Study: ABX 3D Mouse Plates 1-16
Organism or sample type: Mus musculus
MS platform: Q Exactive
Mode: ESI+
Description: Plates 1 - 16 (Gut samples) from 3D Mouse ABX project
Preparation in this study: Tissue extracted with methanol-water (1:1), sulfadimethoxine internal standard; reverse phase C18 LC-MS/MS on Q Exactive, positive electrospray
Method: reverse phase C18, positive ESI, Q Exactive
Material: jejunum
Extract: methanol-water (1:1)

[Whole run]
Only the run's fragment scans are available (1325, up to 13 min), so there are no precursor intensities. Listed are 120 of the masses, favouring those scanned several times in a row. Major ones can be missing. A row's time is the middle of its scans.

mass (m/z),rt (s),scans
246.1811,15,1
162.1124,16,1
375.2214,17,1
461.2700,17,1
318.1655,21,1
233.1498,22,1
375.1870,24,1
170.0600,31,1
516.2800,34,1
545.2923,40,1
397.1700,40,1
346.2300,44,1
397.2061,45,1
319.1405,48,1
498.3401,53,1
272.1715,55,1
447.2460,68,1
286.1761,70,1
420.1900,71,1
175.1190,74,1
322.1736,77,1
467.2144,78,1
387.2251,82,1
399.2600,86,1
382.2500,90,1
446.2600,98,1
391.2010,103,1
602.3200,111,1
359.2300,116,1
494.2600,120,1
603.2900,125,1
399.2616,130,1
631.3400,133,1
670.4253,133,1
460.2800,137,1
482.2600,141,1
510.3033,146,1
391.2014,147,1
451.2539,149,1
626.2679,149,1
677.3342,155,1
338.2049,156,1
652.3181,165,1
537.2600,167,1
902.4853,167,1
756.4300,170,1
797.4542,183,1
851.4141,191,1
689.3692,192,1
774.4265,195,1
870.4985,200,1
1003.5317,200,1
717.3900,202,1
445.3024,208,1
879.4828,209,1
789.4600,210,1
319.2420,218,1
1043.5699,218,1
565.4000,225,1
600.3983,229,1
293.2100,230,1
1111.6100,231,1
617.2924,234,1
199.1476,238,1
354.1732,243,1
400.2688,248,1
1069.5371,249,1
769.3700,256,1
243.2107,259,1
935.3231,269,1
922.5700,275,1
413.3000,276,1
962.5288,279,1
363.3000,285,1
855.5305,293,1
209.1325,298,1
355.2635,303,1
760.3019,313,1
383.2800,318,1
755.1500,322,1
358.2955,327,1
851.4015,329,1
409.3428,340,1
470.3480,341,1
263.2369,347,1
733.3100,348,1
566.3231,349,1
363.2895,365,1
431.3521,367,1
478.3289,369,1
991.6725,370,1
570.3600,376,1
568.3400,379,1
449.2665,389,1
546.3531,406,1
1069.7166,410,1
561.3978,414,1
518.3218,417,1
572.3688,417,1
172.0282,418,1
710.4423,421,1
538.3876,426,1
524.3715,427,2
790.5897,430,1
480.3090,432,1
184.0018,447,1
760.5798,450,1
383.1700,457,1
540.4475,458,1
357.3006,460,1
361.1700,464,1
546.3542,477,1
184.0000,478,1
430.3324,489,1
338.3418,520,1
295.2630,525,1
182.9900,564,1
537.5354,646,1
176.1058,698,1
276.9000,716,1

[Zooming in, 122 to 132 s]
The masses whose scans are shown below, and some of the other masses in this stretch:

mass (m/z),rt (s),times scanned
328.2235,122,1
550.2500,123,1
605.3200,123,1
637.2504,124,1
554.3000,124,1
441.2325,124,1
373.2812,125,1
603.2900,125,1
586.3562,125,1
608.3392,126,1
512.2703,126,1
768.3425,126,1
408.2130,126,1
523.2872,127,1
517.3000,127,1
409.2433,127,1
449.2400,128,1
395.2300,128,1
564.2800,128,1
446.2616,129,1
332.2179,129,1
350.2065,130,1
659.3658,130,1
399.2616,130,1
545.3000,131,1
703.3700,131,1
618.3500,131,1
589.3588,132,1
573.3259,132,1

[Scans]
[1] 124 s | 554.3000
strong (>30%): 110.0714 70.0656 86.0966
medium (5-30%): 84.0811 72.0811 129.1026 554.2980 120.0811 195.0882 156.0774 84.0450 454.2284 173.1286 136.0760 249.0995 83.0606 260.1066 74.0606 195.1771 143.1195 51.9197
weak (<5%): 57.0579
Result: Fragments with one fitting formula: 173.1286 C8H17N2O2+, 136.0760 C8H10NO+, 120.0811 C8H10N+, 110.0714 C5H8N3+, 86.0966 C5H12N+, 84.0811 C5H10N+, 84.0450 C4H6NO+, 83.0606 C4H7N2+, 74.0606 C3H8NO+, 72.0811 C4H10N+, 70.0656 C4H8N+.

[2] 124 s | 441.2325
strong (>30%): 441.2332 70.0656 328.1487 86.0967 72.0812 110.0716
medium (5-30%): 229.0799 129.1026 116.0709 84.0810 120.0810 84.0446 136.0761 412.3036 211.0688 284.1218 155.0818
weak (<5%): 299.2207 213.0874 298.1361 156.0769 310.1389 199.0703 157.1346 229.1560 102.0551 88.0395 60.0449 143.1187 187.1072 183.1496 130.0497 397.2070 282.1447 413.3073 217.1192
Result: Ion formula probably C18H34N4NaO7+. Estimated probability 0.51.
Annotated peaks: 70.0656 = C4H8N+; 72.0812 = C4H10N+; 84.0446 = C4H6NO+; 84.0810 = C5H10N+; 86.0967 = C5H12N+; 88.0395 = C3H6NO2+; 102.0551 = C4H8NO2+; 110.0716 = C5H8N3+; 116.0709 = C5H10NO2+; 120.0810 = C8H10N+; 136.0761 = C8H10NO+; 155.0818 = C7H11N2O2+; 156.0769 = C6H10N3O2+; 157.1346 = C8H17N2O+; 211.0688 = C7H12N2NaO4+; 213.0874 = C9H13N2O4+; 229.0799 = C7H14N2NaO5+; 284.1218 = C10H19N3NaO5+; 328.1487 = C12H23N3NaO6+; 441.2332 = precursor

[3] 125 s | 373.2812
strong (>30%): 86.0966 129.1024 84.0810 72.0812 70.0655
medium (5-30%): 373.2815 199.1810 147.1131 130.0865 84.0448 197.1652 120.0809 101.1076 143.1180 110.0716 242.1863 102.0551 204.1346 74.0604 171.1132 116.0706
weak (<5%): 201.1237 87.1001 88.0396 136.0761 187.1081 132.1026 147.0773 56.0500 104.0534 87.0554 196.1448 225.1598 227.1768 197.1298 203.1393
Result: [M+H]+ of C18H36N4O4; a weak lead is Lys-Ile-Leu, CCC(C)C(NC(=O)C(N)CCCCN)C(=O)NC(CC(C)C)C(=O)O or something close to it. Estimated probability 0.52. Class: Polypeptides.
Annotated peaks: 70.0655 = C4H8N+; 72.0812 = C4H10N+; 74.0604 = C3H8NO+; 84.0448 = C4H6NO+; 84.0810 = C5H10N+; 86.0966 = C5H12N+; 88.0396 = C3H6NO2+; 101.1076 = C5H13N2+; 102.0551 = C4H8NO2+; 110.0716 = C5H8N3+; 116.0706 = C5H10NO2+; 120.0809 = C8H10N+; 130.0865 = C6H12NO2+; 136.0761 = C8H10NO+; 143.1180 = C7H15N2O+; 147.1131 = C6H15N2O2+; 171.1132 = C8H15N2O2+; 197.1652 = C11H21N2O+; 199.1810 = C11H23N2O+; 201.1237 = C9H17N2O3+; 204.1346 = C8H18N3O3+; 242.1863 = C12H24N3O2+; 373.2815 = precursor

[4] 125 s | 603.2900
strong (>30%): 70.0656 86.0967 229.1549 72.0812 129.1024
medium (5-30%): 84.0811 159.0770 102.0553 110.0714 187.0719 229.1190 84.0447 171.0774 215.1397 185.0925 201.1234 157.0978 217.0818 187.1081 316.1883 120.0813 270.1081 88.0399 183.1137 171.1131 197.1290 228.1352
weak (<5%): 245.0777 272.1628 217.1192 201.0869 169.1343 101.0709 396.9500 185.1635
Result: Fragments with one fitting formula: 171.1131 C8H15N2O2+, 159.0770 C6H11N2O3+, 157.0978 C7H13N2O2+, 120.0813 C8H10N+, 110.0714 C5H8N3+, 102.0553 C4H8NO2+, 88.0399 C3H6NO2+, 86.0967 C5H12N+, 84.0811 C5H10N+, 84.0447 C4H6NO+, 72.0812 C4H10N+, 70.0656 C4H8N+.

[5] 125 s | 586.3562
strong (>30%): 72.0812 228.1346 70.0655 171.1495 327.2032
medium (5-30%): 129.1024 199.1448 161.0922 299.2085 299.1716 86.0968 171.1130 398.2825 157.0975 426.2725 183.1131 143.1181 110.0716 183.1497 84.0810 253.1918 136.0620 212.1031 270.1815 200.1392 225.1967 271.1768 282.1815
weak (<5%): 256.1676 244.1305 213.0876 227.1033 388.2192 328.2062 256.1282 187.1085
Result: C26H48N7O8+; most likely C26H47N7O8 as [M+H]+. No structure assigned. Estimated probability 0.71.
Annotated peaks: 70.0655 = C4H8N+; 72.0812 = C4H10N+; 84.0810 = C5H10N+; 86.0968 = C5H12N+; 110.0716 = C5H8N3+; 136.0620 = C5H6N5+; 143.1181 = C7H15N2O+; 157.0975 = C7H13N2O2+; 161.0922 = C6H13N2O3+; 171.1130 = C8H15N2O2+; 171.1495 = C9H19N2O+; 183.1131 = C9H15N2O2+; 183.1497 = C10H19N2O+; 199.1448 = C10H19N2O2+; 200.1392 = C9H18N3O2+; 212.1031 = C9H14N3O3+; 225.1967 = C13H25N2O+; 228.1346 = C10H18N3O3+; 253.1918 = C14H25N2O2+; 270.1815 = C13H24N3O3+; 271.1768 = C12H23N4O3+; 282.1815 = C14H24N3O3+; 299.2085 = C14H27N4O3+; 398.2825 = C24H36N3O2+; 426.2725 = C20H36N5O5+

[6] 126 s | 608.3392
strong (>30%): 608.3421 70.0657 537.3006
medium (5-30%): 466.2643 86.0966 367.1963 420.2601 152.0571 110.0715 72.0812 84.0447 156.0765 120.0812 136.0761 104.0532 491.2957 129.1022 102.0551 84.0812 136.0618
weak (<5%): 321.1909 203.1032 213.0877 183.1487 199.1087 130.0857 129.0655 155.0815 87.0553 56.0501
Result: Elutes with scan 5, and the two masses fit one molecule, C26H47N7O8, as [M+H]+ there and [M+Na]+ here. The ion is then C26H47N7NaO8+.
Annotated peaks: 56.0501 = C3H6N+; 70.0657 = C4H8N+; 72.0812 = C4H10N+; 84.0447 = C4H6NO+; 84.0812 = C5H10N+; 86.0966 = C5H12N+; 87.0553 = C3H7N2O+; 102.0551 = C4H8NO2+; 110.0715 = C5H8N3+; 120.0812 = C8H10N+; 129.0655 = C5H9N2O2+; 130.0857 = C6H12NO2+; 136.0618 = C5H6N5+; 136.0761 = C8H10NO+; 152.0571 = C5H6N5O+; 155.0815 = C7H11N2O2+; 156.0765 = C6H10N3O2+; 183.1487 = C10H19N2O+; 203.1032 = C8H15N2O4+; 367.1963 = C15H28N4NaO5+; 491.2957 = C22H40N6NaO5+; 537.3006 = C23H42N6NaO7+ loss of C3H5NO; 608.3421 = precursor

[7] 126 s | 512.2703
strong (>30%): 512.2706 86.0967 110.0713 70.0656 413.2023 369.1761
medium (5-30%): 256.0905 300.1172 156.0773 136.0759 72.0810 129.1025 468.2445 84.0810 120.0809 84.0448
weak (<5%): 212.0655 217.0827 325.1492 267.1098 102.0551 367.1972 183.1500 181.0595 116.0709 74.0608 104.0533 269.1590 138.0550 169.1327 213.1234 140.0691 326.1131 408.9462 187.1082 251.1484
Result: Ion formula probably C21H39N5NaO8+. Estimated probability 0.69.
Annotated peaks: 70.0656 = C4H8N+; 72.0810 = C4H10N+; 74.0608 = C3H8NO+; 84.0448 = C4H6NO+; 84.0810 = C5H10N+; 86.0967 = C5H12N+; 102.0551 = C4H8NO2+; 110.0713 = C5H8N3+; 116.0709 = C5H10NO2+; 120.0809 = C8H10N+; 136.0759 = C8H10NO+; 138.0550 = C7H8NO2+; 140.0691 = C5H11NNaO2+; 156.0773 = C6H10N3O2+; 183.1500 = C10H19N2O+; 187.1082 = C8H15N2O3+; 213.1234 = C10H17N2O3+; 217.0827 = C8H13N2O5+; 256.0905 = C8H15N3NaO5+; 300.1172 = C10H19N3NaO6+; 325.1492 = C12H22N4NaO5+; 512.2706 = precursor

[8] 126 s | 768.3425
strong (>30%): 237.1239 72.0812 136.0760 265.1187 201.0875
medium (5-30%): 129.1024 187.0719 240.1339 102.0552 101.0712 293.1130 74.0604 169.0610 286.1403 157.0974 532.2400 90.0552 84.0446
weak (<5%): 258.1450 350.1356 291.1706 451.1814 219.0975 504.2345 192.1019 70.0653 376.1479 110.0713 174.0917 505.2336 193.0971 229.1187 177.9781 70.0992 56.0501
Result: C33H50N7O14+; most likely C33H49N7O14 as [M+H]+. No structure assigned. Estimated probability 0.88. Class: Polypeptides.
Structure candidates for C33H49N7O14 [M+H]+, most likely first: CC(NC(=O)C(CCC(=O)O)NC(=O)C(NC(=O)CNC(=O)C(CCC(=O)O)NC(=O)C(Cc1ccc(O)cc1)NC(=O)C(N)C(C)O)C(C)C)C(=O)O (in silico): 17%; not listed: 83%
Annotated peaks: 72.0812 = C4H10N+; 74.0604 = C3H8NO+; 84.0446 = C4H6NO+; 90.0552 = C3H8NO2+; 101.0712 = C4H9N2O+; 102.0552 = C4H8NO2+; 136.0760 = C8H10NO+; 157.0974 = C7H13N2O2+; 169.0610 = C7H9N2O3+; 187.0719 = C7H11N2O4+; 201.0875 = C8H13N2O4+; 237.1239 = C12H17N2O3+; 240.1339 = C11H18N3O3+; 258.1450 = C11H20N3O4+; 265.1187 = C13H17N2O4+; 291.1706 = C16H23N2O3+; 293.1130 = C14H17N2O5+

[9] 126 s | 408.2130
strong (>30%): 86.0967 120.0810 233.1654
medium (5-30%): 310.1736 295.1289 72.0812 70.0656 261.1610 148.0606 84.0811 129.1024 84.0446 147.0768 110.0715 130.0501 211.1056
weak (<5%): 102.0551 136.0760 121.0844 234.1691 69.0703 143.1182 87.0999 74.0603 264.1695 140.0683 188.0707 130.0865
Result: C20H30N3O6+; most likely C20H29N3O6 as [M+H]+. No structure assigned. Estimated probability 0.97. Class: Polypeptides.
Structure candidates for C20H29N3O6 [M+H]+, most likely first: Leu-Phe-Glu, CC(C)CC(N)C(=O)NC(Cc1ccccc1)C(=O)NC(CCC(=O)O)C(=O)O: 28%; Ile-Phe-Glu, CCC(C)C(N)C(=O)NC(Cc1ccccc1)C(=O)NC(CCC(=O)O)C(=O)O: 17%; not listed: 55%
Annotated peaks: 70.0656 = C4H8N+; 72.0812 = C4H10N+; 84.0446 = C4H6NO+; 84.0811 = C5H10N+; 86.0967 = C5H12N+; 110.0715 = C5H8N3+; 120.0810 = C8H10N+; 130.0501 = C5H8NO3+; 147.0768 = C5H11N2O3+; 148.0606 = C5H10NO4+; 233.1654 = C14H21N2O+; 261.1610 = C15H21N2O2+; 295.1289 = C14H19N2O5+

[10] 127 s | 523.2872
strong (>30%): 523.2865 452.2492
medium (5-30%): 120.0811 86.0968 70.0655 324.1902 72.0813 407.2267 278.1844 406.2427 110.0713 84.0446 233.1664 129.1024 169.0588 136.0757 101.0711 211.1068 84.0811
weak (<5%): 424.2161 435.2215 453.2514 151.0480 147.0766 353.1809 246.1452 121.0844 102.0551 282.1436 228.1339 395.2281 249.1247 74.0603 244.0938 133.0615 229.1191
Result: Fragments with one fitting formula: 147.0766 C5H11N2O3+, 136.0757 C8H10NO+, 120.0811 C8H10N+, 110.0713 C5H8N3+, 102.0551 C4H8NO2+, 101.0711 C4H9N2O+, 86.0968 C5H12N+, 84.0811 C5H10N+, 84.0446 C4H6NO+, 72.0813 C4H10N+, 70.0655 C4H8N+.

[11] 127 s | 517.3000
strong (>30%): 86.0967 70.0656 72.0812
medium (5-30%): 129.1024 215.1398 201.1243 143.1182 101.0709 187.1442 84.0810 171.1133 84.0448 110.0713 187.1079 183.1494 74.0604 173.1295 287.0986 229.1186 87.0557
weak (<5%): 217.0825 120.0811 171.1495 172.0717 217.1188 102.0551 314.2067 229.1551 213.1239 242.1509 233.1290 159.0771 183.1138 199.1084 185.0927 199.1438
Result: C22H41N6O8+; most likely C22H40N6O8 as [M+H]+. No structure assigned. This scan alone may not settle the call. Estimated probability 0.76.
Annotated peaks: 70.0656 = C4H8N+; 72.0812 = C4H10N+; 74.0604 = C3H8NO+; 84.0448 = C4H6NO+; 84.0810 = C5H10N+; 86.0967 = C5H12N+; 87.0557 = C3H7N2O+; 101.0709 = C4H9N2O+; 110.0713 = C5H8N3+; 120.0811 = C8H10N+; 143.1182 = C7H15N2O+; 171.1133 = C8H15N2O2+; 171.1495 = C9H19N2O+; 172.0717 = C6H10N3O3+; 173.1295 = C8H17N2O2+; 183.1494 = C10H19N2O+; 187.1079 = C8H15N2O3+; 187.1442 = C9H19N2O2+; 201.1243 = C9H17N2O3+; 215.1398 = C10H19N2O3+; 217.0825 = C8H13N2O5+; 229.1186 = C10H17N2O4+; 287.0986 = C10H15N4O6+

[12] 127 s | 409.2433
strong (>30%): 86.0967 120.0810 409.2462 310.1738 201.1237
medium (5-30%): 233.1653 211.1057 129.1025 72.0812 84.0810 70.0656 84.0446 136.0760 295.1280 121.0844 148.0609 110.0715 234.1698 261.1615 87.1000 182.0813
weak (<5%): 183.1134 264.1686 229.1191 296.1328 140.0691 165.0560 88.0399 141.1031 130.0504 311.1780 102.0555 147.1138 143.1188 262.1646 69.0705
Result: Fragments with one fitting formula: 136.0760 C8H10NO+, 120.0810 C8H10N+, 110.0715 C5H8N3+, 86.0967 C5H12N+, 84.0810 C5H10N+, 84.0446 C4H6NO+, 72.0812 C4H10N+, 70.0656 C4H8N+.

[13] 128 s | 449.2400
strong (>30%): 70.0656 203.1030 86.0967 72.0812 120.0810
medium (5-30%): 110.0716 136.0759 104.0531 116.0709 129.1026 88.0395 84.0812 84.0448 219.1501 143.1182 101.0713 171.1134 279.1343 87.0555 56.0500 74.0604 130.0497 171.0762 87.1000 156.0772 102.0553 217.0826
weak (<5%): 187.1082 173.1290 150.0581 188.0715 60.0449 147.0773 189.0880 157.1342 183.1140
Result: Ion formula probably C22H33N4O6+. This scan alone may not settle the call. Estimated probability 0.55.
Annotated peaks: 56.0500 = C3H6N+; 70.0656 = C4H8N+; 72.0812 = C4H10N+; 74.0604 = C3H8NO+; 84.0448 = C4H6NO+; 84.0812 = C5H10N+; 86.0967 = C5H12N+; 87.0555 = C3H7N2O+; 88.0395 = C3H6NO2+; 101.0713 = C4H9N2O+; 102.0553 = C4H8NO2+; 110.0716 = C5H8N3+; 116.0709 = C5H10NO2+; 120.0810 = C8H10N+; 130.0497 = C5H8NO3+; 136.0759 = C8H10NO+; 143.1182 = C7H15N2O+; 156.0772 = C6H10N3O2+; 171.0762 = C7H11N2O3+; 171.1134 = C8H15N2O2+; 187.1082 = C8H15N2O3+; 203.1030 = C8H15N2O4+; 217.0826 = C8H13N2O5+; 219.1501 = C13H19N2O+; 279.1343 = C14H19N2O4+

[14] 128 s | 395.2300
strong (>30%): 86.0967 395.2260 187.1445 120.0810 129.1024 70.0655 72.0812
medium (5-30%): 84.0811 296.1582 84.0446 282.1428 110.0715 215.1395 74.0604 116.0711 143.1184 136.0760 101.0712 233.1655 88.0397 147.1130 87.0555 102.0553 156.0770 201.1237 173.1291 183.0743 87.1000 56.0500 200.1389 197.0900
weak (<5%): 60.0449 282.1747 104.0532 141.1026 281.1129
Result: Fragments with one fitting formula: 173.1291 C8H17N2O2+, 156.0770 C6H10N3O2+, 147.1130 C6H15N2O2+, 143.1184 C7H15N2O+, 136.0760 C8H10NO+, 120.0810 C8H10N+, 116.0711 C5H10NO2+, 110.0715 C5H8N3+, 102.0553 C4H8NO2+, 101.0712 C4H9N2O+, 88.0397 C3H6NO2+, 87.0555 C3H7N2O+, 86.0967 C5H12N+, 84.0811 C5H10N+, 84.0446 C4H6NO+, 74.0604 C3H8NO+, 72.0812 C4H10N+, 70.0655 C4H8N+, 56.0500 C3H6N+.

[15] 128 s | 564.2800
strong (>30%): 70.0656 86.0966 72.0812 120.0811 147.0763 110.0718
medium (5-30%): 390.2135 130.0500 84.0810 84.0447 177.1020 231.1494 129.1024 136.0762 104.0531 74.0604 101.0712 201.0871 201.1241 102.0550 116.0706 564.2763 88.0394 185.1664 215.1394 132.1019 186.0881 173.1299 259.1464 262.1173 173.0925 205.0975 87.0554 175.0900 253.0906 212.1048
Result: Fragments with one fitting formula: 173.0925 C7H13N2O3+, 147.0763 C5H11N2O3+, 136.0762 C8H10NO+, 132.1019 C6H14NO2+, 130.0500 C5H8NO3+, 120.0811 C8H10N+, 116.0706 C5H10NO2+, 102.0550 C4H8NO2+, 101.0712 C4H9N2O+, 88.0394 C3H6NO2+, 87.0554 C3H7N2O+, 86.0966 C5H12N+, 84.0810 C5H10N+, 84.0447 C4H6NO+, 74.0604 C3H8NO+, 72.0812 C4H10N+, 70.0656 C4H8N+.

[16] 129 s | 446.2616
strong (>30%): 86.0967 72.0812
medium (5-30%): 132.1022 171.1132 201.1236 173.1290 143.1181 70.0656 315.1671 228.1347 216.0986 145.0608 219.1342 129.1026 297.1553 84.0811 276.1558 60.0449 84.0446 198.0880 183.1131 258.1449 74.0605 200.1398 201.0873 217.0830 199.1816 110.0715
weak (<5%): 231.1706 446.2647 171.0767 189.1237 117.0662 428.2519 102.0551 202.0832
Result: Ion formula probably C19H36N5O7+. Estimated probability 0.84.
Annotated peaks: 60.0449 = C2H6NO+; 70.0656 = C4H8N+; 72.0812 = C4H10N+; 74.0605 = C3H8NO+; 84.0446 = C4H6NO+; 84.0811 = C5H10N+; 86.0967 = C5H12N+; 110.0715 = C5H8N3+; 132.1022 = C6H14NO2+; 143.1181 = C7H15N2O+; 145.0608 = C5H9N2O3+; 171.1132 = C8H15N2O2+; 173.1290 = C8H17N2O2+; 183.1131 = C9H15N2O2+; 198.0880 = C8H12N3O3+; 199.1816 = C11H23N2O+; 200.1398 = C9H18N3O2+; 201.0873 = C8H13N2O4+; 201.1236 = C9H17N2O3+; 216.0986 = C8H14N3O4+; 217.0830 = C8H13N2O5+; 219.1342 = C9H19N2O4+; 228.1347 = C10H18N3O3+; 231.1706 = C11H23N2O3+; 258.1449 = C11H20N3O4+; 276.1558 = C11H22N3O5+; 297.1553 = C13H21N4O4+; 315.1671 = C13H23N4O5+; 446.2647 = precursor

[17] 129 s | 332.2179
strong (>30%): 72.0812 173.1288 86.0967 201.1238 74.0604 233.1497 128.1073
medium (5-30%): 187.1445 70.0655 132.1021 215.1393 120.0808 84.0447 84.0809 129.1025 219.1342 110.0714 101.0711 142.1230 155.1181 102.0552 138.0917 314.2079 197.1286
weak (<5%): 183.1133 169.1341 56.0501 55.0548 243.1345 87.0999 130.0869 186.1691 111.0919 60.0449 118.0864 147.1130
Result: C15H30N3O5+; most likely C15H29N3O5 as [M+H]+. No structure assigned. Estimated probability 0.99. Class: Polypeptides.
Structure candidates for C15H29N3O5 [M+H]+, most likely first: Leu-Thr-Val, CC(C)CC(N)C(=O)NC(C(=O)NC(C(=O)O)C(C)C)C(C)O: 7%; Val-Thr-Leu, CC(C)CC(NC(=O)C(NC(=O)C(N)C(C)C)C(C)O)C(=O)O: 7%; not listed: 86%
Annotated peaks: 55.0548 = C4H7+; 56.0501 = C3H6N+; 70.0655 = C4H8N+; 72.0812 = C4H10N+; 74.0604 = C3H8NO+; 84.0447 = C4H6NO+; 84.0809 = C5H10N+; 86.0967 = C5H12N+; 101.0711 = C4H9N2O+; 102.0552 = C4H8NO2+; 110.0714 = C5H8N3+; 120.0808 = C8H10N+; 128.1073 = C7H14NO+; 130.0869 = C6H12NO2+; 132.1021 = C6H14NO2+; 138.0917 = C8H12NO+; 142.1230 = C8H16NO+; 155.1181 = C8H15N2O+; 169.1341 = C9H17N2O+; 173.1288 = C8H17N2O2+; 183.1133 = C9H15N2O2+; 187.1445 = C9H19N2O2+; 197.1286 = C10H17N2O2+; 201.1238 = C9H17N2O3+; 215.1393 = C10H19N2O3+; 219.1342 = C9H19N2O4+; 233.1497 = C10H21N2O4+ loss of C5H9NO; 243.1345 = C11H19N2O4+ loss of C4H11NO; 314.2079 = C15H28N3O4+ loss of H2O

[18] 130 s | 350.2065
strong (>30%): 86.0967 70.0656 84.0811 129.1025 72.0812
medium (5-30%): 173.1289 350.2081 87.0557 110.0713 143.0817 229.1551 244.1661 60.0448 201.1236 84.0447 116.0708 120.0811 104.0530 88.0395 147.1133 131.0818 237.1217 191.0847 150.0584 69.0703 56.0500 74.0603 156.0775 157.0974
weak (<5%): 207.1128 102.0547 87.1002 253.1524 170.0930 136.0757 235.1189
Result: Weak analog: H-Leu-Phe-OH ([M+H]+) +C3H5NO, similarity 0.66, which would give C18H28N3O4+. Formula candidates: C18H28N3O4+, score 0.13. Fragments with one fitting formula: 173.1289 C8H17N2O2+, 157.0974 C7H13N2O2+, 147.1133 C6H15N2O2+, 143.0817 C6H11N2O2+, 131.0818 C5H11N2O2+, 120.0811 C8H10N+, 116.0708 C5H10NO2+, 110.0713 C5H8N3+, 88.0395 C3H6NO2+, 87.0557 C3H7N2O+, 86.0967 C5H12N+, 84.0811 C5H10N+, 84.0447 C4H6NO+, 74.0603 C3H8NO+, 72.0812 C4H10N+, 70.0656 C4H8N+, 69.0703 C5H9+, 60.0448 C2H6NO+, 56.0500 C3H6N+.

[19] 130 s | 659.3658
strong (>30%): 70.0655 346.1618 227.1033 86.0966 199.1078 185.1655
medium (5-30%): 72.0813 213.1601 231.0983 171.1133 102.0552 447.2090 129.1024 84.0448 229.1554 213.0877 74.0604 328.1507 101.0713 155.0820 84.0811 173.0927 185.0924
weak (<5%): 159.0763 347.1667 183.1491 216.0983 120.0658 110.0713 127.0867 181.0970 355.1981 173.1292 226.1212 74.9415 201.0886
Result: Fragments with one fitting formula: 173.0927 C7H13N2O3+, 171.1133 C8H15N2O2+, 155.0820 C7H11N2O2+, 102.0552 C4H8NO2+, 101.0713 C4H9N2O+, 86.0966 C5H12N+, 84.0811 C5H10N+, 84.0448 C4H6NO+, 74.0604 C3H8NO+, 72.0813 C4H10N+, 70.0655 C4H8N+.

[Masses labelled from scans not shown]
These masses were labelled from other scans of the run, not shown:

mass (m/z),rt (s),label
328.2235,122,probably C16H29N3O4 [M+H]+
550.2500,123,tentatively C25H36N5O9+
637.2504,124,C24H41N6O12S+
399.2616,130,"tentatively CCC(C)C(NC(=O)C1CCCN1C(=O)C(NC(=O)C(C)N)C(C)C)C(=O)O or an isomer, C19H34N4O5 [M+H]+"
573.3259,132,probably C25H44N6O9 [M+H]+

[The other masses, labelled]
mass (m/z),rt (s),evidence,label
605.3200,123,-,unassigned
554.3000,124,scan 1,unassigned
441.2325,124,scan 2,tentatively C18H34N4NaO7+
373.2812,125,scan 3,"tentatively Lys-Ile-Leu or an isomer, C18H36N4O4 [M+H]+"
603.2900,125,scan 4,unassigned
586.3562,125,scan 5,probably C26H47N7O8 [M+H]+
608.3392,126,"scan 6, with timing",probably [M+Na]+ of the molecule that gives 586.3562 (C26H47N7O8)
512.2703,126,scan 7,tentatively C21H39N5NaO8+
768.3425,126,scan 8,probably C33H49N7O14 [M+H]+
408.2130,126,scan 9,probably C20H29N3O6 [M+H]+
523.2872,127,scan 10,unassigned
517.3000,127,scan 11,probably C22H40N6O8 [M+H]+
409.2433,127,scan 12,unassigned
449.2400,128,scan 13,tentatively C22H33N4O6+
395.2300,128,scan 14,unassigned
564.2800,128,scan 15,unassigned
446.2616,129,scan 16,tentatively C19H36N5O7+
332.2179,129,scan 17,probably C15H29N3O5 [M+H]+
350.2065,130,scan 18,unassigned
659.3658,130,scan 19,unassigned
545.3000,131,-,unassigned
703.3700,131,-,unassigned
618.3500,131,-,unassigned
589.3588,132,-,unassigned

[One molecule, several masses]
- At 125 s, 2 masses probably come from one molecule, C26H47N7O8: 586.3562 [M+H]+ and 608.3392 [M+Na]+.